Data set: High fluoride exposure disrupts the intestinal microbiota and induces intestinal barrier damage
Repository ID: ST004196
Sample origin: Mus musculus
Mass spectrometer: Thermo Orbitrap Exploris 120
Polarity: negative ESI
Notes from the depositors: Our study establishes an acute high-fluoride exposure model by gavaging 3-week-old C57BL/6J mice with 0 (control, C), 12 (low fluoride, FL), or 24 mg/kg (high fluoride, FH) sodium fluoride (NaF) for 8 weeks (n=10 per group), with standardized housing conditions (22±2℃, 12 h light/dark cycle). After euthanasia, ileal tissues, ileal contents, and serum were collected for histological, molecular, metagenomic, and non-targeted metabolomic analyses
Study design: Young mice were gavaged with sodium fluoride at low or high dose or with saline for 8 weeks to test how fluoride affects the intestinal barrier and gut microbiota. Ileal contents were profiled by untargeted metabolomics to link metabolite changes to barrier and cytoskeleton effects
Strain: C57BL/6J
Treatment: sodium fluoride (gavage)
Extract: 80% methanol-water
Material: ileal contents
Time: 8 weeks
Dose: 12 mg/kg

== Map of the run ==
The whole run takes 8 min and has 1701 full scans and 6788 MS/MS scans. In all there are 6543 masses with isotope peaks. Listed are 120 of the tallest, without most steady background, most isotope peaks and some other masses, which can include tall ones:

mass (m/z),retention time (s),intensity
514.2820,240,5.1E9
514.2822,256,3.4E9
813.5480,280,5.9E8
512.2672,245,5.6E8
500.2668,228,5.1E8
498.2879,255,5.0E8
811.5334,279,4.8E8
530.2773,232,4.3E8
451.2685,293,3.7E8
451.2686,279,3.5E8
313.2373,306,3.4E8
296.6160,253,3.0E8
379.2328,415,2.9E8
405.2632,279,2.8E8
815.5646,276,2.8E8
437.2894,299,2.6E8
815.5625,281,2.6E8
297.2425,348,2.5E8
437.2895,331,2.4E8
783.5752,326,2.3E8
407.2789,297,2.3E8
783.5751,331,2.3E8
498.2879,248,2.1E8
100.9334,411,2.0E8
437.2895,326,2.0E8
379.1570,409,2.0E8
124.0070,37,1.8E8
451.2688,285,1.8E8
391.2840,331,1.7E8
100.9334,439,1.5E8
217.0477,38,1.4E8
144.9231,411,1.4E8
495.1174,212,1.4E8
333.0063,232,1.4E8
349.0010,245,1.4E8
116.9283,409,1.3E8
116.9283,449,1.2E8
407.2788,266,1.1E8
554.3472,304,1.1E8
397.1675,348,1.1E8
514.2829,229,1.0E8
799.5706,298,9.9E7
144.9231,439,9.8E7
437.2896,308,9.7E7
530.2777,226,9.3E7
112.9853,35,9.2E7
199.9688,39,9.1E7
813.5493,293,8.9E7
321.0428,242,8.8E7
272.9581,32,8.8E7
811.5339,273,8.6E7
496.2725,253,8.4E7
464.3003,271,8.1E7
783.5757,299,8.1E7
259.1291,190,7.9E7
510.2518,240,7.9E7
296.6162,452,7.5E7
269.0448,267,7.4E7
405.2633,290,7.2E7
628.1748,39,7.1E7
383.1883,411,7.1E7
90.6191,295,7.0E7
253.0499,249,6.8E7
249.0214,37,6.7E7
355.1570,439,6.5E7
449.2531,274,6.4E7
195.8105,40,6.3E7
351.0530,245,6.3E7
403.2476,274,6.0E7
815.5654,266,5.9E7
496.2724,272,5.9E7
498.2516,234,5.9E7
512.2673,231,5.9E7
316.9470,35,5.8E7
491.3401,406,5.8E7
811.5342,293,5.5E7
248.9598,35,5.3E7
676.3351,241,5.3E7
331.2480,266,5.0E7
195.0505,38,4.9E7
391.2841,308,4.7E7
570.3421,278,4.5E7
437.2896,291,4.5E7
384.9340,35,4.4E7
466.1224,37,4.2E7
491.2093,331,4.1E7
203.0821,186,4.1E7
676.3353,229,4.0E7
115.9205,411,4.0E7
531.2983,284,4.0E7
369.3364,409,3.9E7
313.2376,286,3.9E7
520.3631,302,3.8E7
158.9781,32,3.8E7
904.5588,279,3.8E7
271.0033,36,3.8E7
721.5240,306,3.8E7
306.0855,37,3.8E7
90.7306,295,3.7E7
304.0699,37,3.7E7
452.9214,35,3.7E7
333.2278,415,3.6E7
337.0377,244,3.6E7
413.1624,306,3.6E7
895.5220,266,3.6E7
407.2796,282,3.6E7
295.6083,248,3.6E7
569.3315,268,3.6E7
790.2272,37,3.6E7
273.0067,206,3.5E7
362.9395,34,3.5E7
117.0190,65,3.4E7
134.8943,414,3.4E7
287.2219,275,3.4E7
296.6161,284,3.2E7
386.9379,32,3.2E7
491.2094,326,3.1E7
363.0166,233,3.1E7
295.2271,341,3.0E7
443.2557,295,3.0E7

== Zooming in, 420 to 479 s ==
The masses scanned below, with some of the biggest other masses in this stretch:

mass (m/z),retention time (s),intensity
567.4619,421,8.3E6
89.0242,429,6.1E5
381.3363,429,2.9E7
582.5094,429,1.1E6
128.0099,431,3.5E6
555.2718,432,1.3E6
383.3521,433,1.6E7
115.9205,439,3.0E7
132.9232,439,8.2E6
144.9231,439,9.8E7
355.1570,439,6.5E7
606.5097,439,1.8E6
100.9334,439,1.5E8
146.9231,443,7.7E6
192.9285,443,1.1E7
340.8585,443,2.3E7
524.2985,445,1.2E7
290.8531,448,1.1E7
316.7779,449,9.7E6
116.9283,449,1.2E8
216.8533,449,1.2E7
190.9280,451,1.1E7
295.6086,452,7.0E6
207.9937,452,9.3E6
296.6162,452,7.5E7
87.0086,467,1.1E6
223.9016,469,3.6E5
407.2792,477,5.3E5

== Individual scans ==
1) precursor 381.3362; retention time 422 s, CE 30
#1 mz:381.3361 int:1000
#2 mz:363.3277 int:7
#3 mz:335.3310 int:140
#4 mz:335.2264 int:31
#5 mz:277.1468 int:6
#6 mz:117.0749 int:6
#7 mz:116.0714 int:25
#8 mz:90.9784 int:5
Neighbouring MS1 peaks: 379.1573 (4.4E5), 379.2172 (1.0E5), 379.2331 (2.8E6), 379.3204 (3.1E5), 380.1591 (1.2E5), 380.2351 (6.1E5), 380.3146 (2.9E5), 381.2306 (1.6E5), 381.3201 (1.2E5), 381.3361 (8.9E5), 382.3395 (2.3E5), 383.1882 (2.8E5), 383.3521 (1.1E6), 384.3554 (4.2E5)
Ion formula C24H45O3-; adduct and structure open. (p = 1.00).
Peak assignments:
  335.3310 C23H43O- loss of CH2O2
  381.3361 C24H45O3- precursor

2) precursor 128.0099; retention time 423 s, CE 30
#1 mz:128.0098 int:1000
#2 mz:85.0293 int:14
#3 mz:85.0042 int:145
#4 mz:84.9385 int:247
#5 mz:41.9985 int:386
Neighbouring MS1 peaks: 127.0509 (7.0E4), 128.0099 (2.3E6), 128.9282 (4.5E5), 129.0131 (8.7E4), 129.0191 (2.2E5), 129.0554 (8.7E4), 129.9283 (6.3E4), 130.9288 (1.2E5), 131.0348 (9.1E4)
Ion formula C3H2N3O3-; adduct and structure open. (p = 1.00).
Peak assignments:
  41.9985 CNO- loss of C2H2N2O2
  85.0042 C2HN2O2- loss of HNCO
  128.0098 C3H2N3O3- precursor

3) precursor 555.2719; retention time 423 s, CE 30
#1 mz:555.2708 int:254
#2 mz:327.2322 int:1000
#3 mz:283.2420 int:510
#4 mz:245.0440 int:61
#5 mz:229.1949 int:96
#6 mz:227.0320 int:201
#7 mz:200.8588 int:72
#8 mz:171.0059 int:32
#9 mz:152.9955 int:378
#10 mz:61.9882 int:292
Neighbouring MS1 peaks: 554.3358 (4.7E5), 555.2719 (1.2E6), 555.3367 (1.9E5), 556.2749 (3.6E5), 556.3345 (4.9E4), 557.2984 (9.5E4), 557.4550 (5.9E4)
Lipid: LPG 22:6 (C28H45O9P, [M-H]-).
Peak assignments:
  152.9955 C3H6O5P-
  227.0320 C6H12O7P-
  229.1949 C17H25-
  283.2420 C21H31-
  327.2322 C22H31O2-
  555.2708 C28H44O9P- precursor

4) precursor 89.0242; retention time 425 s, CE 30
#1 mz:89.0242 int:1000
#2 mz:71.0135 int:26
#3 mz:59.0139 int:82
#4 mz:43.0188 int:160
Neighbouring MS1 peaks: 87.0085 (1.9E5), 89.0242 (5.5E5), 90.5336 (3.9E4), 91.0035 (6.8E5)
Ion formula C3H5O3-; adduct and structure open. May be an in-source fragment. (p = 1.00).
Peak assignments:
  43.0188 C2H3O- loss of CH2O2
  59.0139 C2H3O2- loss of CH2O
  71.0135 C3H3O2- loss of H2O
  89.0242 C3H5O3- precursor

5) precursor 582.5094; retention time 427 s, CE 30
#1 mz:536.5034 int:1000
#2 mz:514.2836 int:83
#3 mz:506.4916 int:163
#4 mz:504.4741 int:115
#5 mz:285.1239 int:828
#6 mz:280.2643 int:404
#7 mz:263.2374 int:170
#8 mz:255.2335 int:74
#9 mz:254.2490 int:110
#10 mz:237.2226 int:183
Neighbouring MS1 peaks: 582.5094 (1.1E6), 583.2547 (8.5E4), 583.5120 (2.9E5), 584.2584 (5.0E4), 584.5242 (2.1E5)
Ion formula C35H68NO5-; adduct and structure open. (p = 1.00). Likely class: Sphingolipids.
Peak assignments:
  237.2226 C16H29O-
  254.2490 C16H32NO-
  263.2374 C18H31O-
  280.2643 C18H34NO-
  506.4916 C33H64NO2- loss of C2H4O3
  536.5034 C34H66NO3- loss of CH2O2

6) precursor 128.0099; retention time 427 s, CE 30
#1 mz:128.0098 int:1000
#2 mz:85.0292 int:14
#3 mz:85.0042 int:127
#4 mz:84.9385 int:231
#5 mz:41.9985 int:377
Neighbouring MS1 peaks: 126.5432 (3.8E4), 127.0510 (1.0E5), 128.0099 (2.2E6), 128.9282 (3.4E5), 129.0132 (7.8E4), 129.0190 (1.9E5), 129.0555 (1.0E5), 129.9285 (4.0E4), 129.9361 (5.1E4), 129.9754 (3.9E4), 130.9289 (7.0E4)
Ion formula C3H2N3O3-; adduct and structure open. (p = 1.00).
Peak assignments:
  41.9985 CNO- loss of C2H2N2O2
  85.0042 C2HN2O2- loss of HNCO
  128.0098 C3H2N3O3- precursor

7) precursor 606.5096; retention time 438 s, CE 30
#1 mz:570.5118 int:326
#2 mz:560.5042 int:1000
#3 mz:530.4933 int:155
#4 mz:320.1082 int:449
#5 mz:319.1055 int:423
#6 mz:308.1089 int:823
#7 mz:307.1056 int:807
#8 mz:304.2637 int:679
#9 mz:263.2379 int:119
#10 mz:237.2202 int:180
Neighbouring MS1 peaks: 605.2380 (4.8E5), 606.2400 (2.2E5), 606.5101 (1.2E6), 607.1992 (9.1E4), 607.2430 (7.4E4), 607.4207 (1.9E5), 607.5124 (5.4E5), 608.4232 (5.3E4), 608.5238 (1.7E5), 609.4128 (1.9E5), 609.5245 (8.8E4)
Best ion formula, uncertain: C37H68NO5-. A better scan would help confirm this.

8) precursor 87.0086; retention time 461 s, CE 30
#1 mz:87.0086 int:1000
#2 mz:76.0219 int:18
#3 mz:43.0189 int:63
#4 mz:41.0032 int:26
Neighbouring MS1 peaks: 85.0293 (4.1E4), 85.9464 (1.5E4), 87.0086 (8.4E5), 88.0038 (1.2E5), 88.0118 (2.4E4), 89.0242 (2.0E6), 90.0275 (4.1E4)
Ion formula C3H3O3-; adduct and structure open. (p = 1.00).
Peak assignments:
  41.0032 C2HO- loss of CH2O2
  43.0189 C2H3O- loss of CO2
  87.0086 C3H3O3- precursor

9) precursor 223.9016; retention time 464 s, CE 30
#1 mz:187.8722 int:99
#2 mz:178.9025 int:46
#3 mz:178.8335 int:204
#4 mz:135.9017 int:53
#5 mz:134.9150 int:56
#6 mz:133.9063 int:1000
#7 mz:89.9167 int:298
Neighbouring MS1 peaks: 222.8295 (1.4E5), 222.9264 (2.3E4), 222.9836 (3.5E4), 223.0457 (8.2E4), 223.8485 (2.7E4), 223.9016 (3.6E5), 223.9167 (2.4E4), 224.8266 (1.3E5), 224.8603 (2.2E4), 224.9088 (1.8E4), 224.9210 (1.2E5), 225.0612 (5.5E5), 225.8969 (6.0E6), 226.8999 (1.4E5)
Likely inorganic or metal-containing ion. (p = 0.80)

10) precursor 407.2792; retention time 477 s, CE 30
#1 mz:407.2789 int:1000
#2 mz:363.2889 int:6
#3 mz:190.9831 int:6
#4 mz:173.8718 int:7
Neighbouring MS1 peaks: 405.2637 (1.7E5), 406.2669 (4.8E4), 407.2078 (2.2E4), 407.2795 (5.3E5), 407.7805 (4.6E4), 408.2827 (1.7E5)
Ion formula C24H39O5-; adduct and structure open.

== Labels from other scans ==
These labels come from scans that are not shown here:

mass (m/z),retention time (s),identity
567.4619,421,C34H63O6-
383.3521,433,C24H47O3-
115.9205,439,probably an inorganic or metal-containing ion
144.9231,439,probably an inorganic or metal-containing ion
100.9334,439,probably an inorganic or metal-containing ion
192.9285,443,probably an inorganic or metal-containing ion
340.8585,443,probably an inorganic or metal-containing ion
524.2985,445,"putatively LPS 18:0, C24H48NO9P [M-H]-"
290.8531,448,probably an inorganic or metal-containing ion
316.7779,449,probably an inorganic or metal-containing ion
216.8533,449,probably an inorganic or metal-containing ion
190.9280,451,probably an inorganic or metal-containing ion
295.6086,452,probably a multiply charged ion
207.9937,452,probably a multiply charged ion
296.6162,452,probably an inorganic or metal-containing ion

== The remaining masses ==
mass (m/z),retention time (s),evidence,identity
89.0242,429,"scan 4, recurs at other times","C3H5O3- (perhaps background, or a peak's tail)"
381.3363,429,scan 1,C24H45O3-
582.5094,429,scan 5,C35H68NO5-
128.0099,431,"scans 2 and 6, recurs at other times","C3H2N3O3- (perhaps background, or a peak's tail)"
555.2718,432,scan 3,"LPG 22:6, C28H45O9P [M-H]-"
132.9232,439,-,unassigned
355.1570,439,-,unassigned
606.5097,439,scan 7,tentatively C37H68NO5-
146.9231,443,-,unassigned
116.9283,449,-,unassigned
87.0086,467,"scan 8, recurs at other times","C3H3O3- (perhaps background, or a peak's tail)"
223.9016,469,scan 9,probably an inorganic or metal-containing ion
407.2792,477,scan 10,probably C24H39O5-